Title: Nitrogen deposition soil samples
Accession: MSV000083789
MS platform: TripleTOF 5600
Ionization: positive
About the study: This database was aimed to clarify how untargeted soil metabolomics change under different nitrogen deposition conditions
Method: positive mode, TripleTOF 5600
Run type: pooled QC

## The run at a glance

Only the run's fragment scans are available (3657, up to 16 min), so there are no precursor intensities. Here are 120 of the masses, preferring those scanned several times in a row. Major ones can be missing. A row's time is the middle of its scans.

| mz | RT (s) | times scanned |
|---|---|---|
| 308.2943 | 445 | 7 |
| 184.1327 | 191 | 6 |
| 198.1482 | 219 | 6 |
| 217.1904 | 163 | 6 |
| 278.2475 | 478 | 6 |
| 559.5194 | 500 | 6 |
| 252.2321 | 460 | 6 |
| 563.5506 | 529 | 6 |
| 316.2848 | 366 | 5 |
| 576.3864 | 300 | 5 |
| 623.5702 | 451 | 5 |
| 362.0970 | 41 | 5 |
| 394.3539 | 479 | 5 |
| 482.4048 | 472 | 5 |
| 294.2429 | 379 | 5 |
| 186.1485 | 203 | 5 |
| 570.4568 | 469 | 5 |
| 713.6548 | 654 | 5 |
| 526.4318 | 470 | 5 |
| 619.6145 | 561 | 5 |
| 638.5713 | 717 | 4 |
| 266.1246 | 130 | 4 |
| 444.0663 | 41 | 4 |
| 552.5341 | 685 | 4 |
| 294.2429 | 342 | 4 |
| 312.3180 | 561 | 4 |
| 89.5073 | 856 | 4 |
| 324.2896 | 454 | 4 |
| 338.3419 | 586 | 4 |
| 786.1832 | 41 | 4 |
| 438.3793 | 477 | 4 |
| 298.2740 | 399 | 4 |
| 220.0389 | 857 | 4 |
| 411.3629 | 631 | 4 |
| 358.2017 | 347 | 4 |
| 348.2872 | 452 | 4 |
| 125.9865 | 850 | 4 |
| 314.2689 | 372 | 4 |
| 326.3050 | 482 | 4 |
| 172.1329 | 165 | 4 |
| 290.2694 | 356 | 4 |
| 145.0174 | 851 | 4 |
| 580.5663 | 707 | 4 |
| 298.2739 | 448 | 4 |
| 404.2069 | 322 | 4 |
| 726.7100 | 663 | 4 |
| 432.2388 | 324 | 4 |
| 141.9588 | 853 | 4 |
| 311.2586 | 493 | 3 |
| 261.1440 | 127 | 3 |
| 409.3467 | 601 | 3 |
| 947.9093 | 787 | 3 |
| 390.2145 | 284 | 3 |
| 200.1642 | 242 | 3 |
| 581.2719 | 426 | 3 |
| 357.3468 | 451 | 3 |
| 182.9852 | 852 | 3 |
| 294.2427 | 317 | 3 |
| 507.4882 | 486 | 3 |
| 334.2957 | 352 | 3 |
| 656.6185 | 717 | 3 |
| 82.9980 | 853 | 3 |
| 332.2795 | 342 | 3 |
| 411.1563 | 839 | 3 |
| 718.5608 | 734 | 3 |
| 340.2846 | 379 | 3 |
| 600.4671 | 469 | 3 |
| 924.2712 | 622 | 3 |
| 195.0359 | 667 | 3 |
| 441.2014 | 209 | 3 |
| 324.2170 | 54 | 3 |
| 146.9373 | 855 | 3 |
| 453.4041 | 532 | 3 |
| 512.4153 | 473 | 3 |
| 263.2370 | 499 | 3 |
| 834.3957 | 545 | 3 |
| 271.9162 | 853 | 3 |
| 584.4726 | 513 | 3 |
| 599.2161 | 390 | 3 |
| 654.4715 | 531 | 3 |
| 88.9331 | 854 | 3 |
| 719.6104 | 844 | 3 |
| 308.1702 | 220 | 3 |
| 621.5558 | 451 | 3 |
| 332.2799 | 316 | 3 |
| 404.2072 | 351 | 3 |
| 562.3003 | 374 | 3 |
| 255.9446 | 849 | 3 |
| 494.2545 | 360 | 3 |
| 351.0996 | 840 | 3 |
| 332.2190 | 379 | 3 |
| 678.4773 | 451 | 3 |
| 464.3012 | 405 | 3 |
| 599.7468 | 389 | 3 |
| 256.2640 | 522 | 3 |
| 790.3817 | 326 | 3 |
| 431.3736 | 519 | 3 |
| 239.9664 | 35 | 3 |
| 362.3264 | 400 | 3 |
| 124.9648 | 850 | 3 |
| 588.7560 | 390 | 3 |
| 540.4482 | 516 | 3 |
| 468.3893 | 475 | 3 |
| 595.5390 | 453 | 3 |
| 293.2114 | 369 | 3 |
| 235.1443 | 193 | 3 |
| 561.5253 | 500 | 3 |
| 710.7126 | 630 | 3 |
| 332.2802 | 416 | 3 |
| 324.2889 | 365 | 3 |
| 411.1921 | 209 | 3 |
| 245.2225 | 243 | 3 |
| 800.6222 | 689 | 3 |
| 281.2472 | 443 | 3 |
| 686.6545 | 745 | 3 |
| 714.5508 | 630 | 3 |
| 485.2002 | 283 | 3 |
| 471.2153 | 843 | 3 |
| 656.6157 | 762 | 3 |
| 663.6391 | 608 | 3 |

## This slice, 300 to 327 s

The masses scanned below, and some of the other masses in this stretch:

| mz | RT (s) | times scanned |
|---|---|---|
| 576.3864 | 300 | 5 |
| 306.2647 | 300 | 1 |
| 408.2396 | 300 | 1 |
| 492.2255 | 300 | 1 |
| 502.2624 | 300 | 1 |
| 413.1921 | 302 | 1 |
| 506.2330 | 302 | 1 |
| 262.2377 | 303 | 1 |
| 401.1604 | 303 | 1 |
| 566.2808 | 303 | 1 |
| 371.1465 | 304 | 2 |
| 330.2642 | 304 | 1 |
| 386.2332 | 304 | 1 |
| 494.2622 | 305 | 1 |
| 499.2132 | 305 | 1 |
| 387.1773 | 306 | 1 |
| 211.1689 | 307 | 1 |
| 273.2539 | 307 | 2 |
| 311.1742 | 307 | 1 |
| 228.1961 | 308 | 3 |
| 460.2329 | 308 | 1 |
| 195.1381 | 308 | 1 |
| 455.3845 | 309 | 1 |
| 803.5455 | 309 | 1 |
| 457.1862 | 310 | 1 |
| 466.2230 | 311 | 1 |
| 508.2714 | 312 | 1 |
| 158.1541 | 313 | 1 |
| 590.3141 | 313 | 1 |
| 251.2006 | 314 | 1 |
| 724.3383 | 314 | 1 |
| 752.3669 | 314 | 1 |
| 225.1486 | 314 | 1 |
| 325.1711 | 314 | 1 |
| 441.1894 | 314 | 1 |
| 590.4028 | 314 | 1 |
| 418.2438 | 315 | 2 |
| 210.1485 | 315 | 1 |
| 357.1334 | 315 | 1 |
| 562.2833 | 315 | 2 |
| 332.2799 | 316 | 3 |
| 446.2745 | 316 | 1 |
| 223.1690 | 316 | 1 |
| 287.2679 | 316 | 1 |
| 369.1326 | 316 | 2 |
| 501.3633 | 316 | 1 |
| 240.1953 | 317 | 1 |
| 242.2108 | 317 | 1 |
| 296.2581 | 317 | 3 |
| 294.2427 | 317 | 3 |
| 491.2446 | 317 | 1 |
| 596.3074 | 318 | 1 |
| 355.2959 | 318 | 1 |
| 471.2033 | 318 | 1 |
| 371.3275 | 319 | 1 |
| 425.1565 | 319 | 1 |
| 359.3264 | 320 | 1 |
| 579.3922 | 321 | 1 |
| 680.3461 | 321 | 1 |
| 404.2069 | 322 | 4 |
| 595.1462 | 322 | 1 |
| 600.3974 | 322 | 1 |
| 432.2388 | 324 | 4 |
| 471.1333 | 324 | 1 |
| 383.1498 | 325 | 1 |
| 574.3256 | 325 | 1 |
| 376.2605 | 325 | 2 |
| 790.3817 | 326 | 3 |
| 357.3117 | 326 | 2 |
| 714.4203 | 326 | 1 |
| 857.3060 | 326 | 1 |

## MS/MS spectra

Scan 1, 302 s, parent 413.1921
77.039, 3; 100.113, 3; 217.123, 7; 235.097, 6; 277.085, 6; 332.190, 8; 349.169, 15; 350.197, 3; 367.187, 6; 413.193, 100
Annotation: Ion formula probably C22H30NaO6+. This ion alone may not settle the call.

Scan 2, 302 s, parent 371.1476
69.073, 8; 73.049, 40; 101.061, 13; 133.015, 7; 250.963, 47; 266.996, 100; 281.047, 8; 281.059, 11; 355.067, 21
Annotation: Reads as siloxane background ion.

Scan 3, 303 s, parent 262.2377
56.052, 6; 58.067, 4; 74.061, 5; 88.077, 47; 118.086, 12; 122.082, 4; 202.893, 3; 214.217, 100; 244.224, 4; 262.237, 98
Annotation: Tentatively N,N-bis(2-hydroxyethyl)decan-1-amine oxide, CCCCCCCCCC[N+]([O-])(CCO)CCO or a related isomer (C14H31NO3, [M+H]+).
Assigned peaks: m/z 262.237 C14H32NO3+ (precursor); m/z 214.217 C13H28NO+ (loss of CH4O2); m/z 122.082 C4H12NO3+ (loss of C10H20); m/z 118.086 C5H12NO2+ (loss of C9H20O); m/z 88.077 C4H10NO+ (loss of C10H22O2); m/z 74.061 C3H8NO+ (loss of C11H24O2)

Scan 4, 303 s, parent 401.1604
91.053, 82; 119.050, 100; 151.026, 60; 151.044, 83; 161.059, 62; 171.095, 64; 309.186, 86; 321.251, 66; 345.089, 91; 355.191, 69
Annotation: Ion formula probably C22H25O7+. This scan alone may not settle the call.

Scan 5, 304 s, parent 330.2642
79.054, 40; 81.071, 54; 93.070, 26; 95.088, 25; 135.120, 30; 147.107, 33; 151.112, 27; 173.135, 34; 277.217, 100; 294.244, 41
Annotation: The ion is C18H36NO4+.
Assigned peaks: m/z 294.244 C18H32NO2+ (loss of 2 H2O); m/z 277.217 C18H29O2+ (loss of 2 H2O + NH3); m/z 151.112 C10H15O+; m/z 93.070 C7H9+; m/z 81.071 C6H9+; m/z 79.054 C6H7+

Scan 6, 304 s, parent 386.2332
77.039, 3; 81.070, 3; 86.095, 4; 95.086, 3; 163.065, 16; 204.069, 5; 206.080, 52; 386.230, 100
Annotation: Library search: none. No confident formula. By mass alone: 95.086 C7H11+, 77.039 C6H5+.

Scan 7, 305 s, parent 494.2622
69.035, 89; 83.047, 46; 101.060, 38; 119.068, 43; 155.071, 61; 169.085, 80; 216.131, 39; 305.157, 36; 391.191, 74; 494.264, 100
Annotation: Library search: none. No confident formula. By mass alone: 155.071 C8H11O3+, 101.060 C5H9O2+.

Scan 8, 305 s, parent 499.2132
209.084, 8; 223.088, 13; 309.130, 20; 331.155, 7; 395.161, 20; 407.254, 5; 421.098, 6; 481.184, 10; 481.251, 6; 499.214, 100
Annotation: Ion formula probably C22H36NaO11+. This ion alone may not settle the call.

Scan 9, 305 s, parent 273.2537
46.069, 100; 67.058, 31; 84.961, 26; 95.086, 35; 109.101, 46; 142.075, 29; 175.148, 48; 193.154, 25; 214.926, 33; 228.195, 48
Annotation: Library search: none. No confident formula. Neutral losses: C2H7N to 228.195. By mass alone: 109.101 C8H13+.

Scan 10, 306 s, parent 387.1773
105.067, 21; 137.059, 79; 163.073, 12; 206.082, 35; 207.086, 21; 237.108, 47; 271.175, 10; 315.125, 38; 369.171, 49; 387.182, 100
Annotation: Likely formula C22H26O6 ([M+H]+, ion C22H27O6+). This scan alone may not settle the call.
Assigned peaks: m/z 387.182 C22H27O6+ (precursor); m/z 369.171 C22H25O5+ (loss of H2O); m/z 315.125 C18H19O5+ (loss of C4H8O); m/z 207.086 C8H15O6+ (loss of C14H12); m/z 137.059 C8H9O2+

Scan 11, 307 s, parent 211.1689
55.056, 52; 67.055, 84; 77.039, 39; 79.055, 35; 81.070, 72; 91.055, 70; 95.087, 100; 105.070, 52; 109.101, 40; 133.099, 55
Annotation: The ion is C13H23O2+.
Assigned peaks: m/z 109.101 C8H13+ (loss of C5H10O2); m/z 105.070 C8H9+; m/z 95.087 C7H11+ (loss of C6H12O2); m/z 91.055 C7H7+; m/z 81.070 C6H9+ (loss of C7H14O2); m/z 79.055 C6H7+ (loss of C7H16O2); m/z 77.039 C6H5+; m/z 67.055 C5H7+ (loss of C8H16O2)

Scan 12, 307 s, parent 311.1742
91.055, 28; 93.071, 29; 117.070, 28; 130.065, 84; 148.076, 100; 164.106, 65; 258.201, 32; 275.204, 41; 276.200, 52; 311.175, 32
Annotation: Ion formula probably C19H23N2O2+.

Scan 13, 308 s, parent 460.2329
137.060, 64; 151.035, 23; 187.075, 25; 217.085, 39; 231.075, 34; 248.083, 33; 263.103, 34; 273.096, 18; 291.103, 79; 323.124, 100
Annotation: The ion is C25H34NO7+.

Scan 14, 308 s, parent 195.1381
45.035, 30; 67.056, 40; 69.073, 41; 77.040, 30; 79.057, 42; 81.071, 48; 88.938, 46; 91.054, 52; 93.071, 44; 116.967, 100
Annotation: Likely formula C12H18O2 ([M+H]+, ion C12H19O2+). Some main peaks are unassigned, so the spectrum may be mixed.

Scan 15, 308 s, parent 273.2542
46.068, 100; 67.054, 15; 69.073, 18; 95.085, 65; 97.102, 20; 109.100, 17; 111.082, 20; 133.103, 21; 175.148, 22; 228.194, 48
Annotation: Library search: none. No confident formula. By mass alone: 97.102 C7H13+, 95.085 C7H11+, 67.054 C5H7+.

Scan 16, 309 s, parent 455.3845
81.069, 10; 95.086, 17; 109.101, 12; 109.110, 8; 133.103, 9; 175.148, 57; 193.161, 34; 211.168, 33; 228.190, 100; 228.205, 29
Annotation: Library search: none. No confident formula. By mass alone: 109.101 C8H13+, 95.086 C7H11+.

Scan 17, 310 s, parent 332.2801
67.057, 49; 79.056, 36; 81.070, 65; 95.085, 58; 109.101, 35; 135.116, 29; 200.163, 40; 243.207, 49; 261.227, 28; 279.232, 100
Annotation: The ion is C18H38NO4+. This scan alone may not settle the call.

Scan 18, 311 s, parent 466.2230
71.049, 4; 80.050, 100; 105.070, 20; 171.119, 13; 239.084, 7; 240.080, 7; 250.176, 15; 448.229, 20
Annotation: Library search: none. No confident formula. By mass alone: 105.070 C8H9+, 80.050 C5H6N+.

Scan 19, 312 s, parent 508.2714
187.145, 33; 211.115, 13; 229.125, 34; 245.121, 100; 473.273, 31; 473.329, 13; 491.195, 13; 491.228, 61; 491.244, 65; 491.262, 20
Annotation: Ion formula probably C30H38NO6+. This scan alone may not settle the call.

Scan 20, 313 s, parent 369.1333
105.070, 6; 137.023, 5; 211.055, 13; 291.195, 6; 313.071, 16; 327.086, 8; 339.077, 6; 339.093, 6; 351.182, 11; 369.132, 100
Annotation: Likely formula C21H20O6 ([M+H]+, ion C21H21O6+).

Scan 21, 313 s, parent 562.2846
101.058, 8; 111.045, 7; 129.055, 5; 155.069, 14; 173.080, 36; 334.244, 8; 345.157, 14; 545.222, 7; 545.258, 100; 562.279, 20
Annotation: Ion formula probably C26H44NO12+.
Assigned peaks: m/z 545.258 C26H41O12+ (loss of NH3); m/z 345.157 C16H25O8+; m/z 173.080 C8H13O4+; m/z 129.055 C6H9O3+; m/z 111.045 C6H7O2+

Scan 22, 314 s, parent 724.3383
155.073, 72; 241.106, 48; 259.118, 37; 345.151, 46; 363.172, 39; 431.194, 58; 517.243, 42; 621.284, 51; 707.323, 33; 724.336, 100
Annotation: The ion is C32H54NO17+. Class: Carboxylic acids and derivatives. This scan alone may not settle the call.
Assigned peaks: m/z 724.336 C32H54NO17+ (precursor); m/z 431.194 C20H31O10+; m/z 363.172 C27H23O+; m/z 259.118 C12H19O6+; m/z 241.106 C12H17O5+; m/z 155.073 C11H9N+•

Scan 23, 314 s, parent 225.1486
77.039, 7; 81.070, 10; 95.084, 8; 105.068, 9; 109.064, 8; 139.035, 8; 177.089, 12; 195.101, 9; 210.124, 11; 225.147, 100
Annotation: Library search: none. No confident formula. By mass alone: 81.070 C6H9+, 77.039 C6H5+.

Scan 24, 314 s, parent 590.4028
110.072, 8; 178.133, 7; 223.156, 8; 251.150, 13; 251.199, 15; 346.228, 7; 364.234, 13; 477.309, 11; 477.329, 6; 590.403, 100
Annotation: Likely formula C30H51N7O5 ([M+H]+, ion C30H52N7O5+). This scan alone may not settle the call.
Assigned peaks: m/z 590.403 C30H52N7O5+ (precursor); m/z 477.329 C25H43N5O4+•; m/z 477.309 C25H41N4O5+ (loss of C5H11N3); m/z 364.234 C18H30N5O3+; m/z 251.150 C12H19N4O2+; m/z 223.156 C11H19N4O+; m/z 178.133 C10H16N3+; m/z 110.072 C5H8N3+

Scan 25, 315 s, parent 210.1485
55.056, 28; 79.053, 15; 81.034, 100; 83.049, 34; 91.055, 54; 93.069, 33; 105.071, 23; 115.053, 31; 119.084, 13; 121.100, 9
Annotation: The ion is C12H20NO2+. This scan alone may not settle the call.
Assigned peaks: m/z 93.069 C7H9+ (loss of C5H11NO2); m/z 83.049 C5H7O+ (loss of C7H13NO); m/z 81.034 C5H5O+ (loss of C7H15NO); m/z 79.053 C6H7+ (loss of C6H13NO2)

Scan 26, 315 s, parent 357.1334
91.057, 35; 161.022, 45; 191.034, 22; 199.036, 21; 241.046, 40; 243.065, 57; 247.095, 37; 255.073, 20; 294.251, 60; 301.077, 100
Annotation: Ion formula probably C20H21O6+. Some main peaks are unassigned, so the spectrum may be mixed.

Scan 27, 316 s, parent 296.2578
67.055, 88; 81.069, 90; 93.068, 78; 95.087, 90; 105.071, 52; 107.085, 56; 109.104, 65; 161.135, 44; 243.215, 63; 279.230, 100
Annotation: The ion is C18H34NO2+. This scan alone may not settle the call.

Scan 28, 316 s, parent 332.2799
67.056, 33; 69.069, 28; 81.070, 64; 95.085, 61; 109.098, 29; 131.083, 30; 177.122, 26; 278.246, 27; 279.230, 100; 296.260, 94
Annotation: The ion is C18H38NO4+. This scan alone may not settle the call.
Assigned peaks: m/z 296.260 C18H34NO2+ (loss of 2 H2O); m/z 279.230 C18H31O2+ (loss of 2 H2O + NH3); m/z 95.085 C7H11+; m/z 81.070 C6H9+; m/z 69.069 C5H9+

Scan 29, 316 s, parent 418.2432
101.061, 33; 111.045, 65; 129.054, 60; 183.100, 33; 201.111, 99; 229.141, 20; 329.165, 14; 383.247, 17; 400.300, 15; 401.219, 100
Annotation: Ion formula probably C20H36NO8+. This scan alone may not settle the call.
Assigned peaks: m/z 401.219 C20H33O8+ (loss of NH3); m/z 201.111 C10H17O4+; m/z 129.054 C6H9O3+; m/z 111.045 C6H7O2+; m/z 101.061 C5H9O2+

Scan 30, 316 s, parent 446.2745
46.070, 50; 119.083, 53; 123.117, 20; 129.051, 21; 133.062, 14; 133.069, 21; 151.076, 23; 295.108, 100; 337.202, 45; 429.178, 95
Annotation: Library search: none. No confident formula. By mass alone: 123.117 C9H15+.

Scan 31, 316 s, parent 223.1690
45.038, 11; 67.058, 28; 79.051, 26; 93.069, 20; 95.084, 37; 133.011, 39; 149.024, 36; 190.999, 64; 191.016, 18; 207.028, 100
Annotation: Ion formula probably C14H23O2+. This scan alone may not settle the call. Some main peaks are unassigned, so the spectrum may be mixed.

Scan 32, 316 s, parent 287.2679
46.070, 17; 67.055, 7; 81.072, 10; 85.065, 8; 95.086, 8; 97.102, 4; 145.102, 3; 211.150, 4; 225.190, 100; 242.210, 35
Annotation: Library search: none. No confident formula. Neutral losses: C2H7N to 242.210. By mass alone: 67.055 C5H7+.

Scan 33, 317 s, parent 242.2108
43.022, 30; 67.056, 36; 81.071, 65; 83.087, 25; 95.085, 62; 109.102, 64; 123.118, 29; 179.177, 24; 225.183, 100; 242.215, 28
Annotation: Ion formula probably C14H28NO2+. This ion alone may not settle the call.

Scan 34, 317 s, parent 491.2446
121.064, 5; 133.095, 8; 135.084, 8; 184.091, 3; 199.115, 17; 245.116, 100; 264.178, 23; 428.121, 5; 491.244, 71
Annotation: Likely formula C30H34O6 ([M+H]+, ion C30H35O6+). Class: Prenol lipids. This scan alone may not settle the call.
Assigned peaks: m/z 491.244 C30H35O6+ (precursor); m/z 245.116 C15H17O3+; m/z 121.064 C8H9O+

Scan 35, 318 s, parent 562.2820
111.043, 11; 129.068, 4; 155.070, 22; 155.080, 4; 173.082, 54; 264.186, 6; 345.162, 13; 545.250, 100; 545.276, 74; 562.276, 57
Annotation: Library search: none. No confident formula.

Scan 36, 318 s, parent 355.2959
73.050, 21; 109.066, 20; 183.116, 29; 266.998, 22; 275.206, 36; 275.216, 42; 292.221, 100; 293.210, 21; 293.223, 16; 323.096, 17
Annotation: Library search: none. No confident formula.

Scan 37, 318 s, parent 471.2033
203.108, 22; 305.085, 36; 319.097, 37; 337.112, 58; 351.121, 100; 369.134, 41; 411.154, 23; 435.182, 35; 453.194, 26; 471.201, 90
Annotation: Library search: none. Candidate ion formulas, none certain: C24H28FN4O5+ 0.19. Neutral losses: H2O to 453.194, 2 H2O to 435.182.

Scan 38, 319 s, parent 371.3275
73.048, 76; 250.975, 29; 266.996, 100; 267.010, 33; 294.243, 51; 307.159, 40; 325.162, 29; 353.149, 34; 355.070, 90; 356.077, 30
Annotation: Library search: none. No confident formula.

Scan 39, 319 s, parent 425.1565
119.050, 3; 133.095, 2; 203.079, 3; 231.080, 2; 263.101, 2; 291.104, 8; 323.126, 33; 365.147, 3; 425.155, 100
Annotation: Likely formula C22H26O7 ([M+Na]+, ion C22H26NaO7+). This ion alone may not settle the call.
Assigned peaks: m/z 425.155 C22H26NaO7+ (precursor); m/z 119.050 C8H7O+

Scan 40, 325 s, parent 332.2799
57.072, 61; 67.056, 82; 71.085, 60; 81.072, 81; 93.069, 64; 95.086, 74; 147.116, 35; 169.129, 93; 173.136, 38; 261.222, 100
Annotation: Likely formula C18H34O4 ([M+NH4]+, ion C18H38NO4+).

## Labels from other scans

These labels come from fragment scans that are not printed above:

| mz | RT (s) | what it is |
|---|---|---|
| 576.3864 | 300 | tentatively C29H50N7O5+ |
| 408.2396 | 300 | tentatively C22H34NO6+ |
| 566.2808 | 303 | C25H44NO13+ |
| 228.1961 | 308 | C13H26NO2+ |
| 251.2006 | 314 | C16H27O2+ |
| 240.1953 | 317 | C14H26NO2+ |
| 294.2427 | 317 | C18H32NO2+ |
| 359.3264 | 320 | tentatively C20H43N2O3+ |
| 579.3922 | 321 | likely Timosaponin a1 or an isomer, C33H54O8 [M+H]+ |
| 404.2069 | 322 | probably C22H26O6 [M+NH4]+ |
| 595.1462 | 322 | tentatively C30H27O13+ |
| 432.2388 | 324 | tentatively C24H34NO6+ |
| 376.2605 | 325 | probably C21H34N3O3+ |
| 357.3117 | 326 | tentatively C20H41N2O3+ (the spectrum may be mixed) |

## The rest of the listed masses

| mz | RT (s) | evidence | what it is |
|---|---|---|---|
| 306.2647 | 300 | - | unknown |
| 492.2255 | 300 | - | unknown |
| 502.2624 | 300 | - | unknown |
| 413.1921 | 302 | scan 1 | tentatively C22H30NaO6+ |
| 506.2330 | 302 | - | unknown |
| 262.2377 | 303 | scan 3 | tentatively N,N-bis(2-hydroxyethyl)decan-1-amine oxide or an isomer, C14H31NO3 [M+H]+, usually a lab contaminant |
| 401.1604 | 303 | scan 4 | tentatively C22H25O7+ |
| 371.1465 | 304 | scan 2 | probably a siloxane background ion |
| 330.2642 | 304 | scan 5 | C18H36NO4+ |
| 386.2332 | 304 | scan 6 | unknown |
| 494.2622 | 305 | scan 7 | unknown |
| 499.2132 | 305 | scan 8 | tentatively C22H36NaO11+ |
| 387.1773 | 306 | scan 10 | probably C22H26O6 [M+H]+ |
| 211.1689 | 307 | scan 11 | C13H23O2+ |
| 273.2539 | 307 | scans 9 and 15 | unknown |
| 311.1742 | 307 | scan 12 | tentatively C19H23N2O2+ |
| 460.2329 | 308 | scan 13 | probably C25H34NO7+ |
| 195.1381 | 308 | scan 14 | probably C12H18O2 [M+H]+ (the spectrum may be mixed) |
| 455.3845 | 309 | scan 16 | unknown |
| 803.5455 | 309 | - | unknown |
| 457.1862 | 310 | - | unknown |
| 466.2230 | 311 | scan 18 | unknown |
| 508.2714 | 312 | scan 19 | tentatively C30H38NO6+ |
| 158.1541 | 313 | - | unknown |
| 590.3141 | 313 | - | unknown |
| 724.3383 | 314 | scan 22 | probably C32H54NO17+ |
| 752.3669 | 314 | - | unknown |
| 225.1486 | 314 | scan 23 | unknown |
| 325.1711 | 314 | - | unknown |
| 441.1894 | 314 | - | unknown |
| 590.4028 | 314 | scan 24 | probably C30H51N7O5 [M+H]+ |
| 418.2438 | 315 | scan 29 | tentatively C20H36NO8+ |
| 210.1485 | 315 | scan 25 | probably C12H20NO2+ |
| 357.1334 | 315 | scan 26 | tentatively C20H21O6+ (the spectrum may be mixed) |
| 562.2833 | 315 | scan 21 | tentatively C26H44NO12+ |
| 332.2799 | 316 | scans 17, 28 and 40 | probably C18H34O4 [M+NH4]+ |
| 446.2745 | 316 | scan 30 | unknown |
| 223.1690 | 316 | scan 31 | tentatively C14H23O2+ (the spectrum may be mixed) |
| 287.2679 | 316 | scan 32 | unknown |
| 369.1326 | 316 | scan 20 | probably C21H20O6 [M+H]+ |
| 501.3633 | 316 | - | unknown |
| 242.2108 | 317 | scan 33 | tentatively C14H28NO2+ |
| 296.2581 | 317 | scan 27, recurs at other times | probably C18H34NO2+ (perhaps background, or a peak's tail) |
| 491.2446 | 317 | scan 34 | probably C30H34O6 [M+H]+ |
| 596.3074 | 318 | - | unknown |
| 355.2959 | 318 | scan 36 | unknown |
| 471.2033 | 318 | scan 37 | unknown |
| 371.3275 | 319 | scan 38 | unknown |
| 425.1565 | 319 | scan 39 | probably C22H26O7 [M+Na]+ |
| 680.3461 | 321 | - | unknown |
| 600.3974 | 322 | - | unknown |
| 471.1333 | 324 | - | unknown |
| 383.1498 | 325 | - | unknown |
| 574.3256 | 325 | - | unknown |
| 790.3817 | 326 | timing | probably [2M+NH4]+ of the molecule that gives 404.2069 (C22H26O6) |
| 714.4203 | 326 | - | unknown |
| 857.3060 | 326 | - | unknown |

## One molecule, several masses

- At 322 s, 2 masses probably come from one molecule, C22H26O6: 404.2069 [M+NH4]+ and 790.3817 [2M+NH4]+.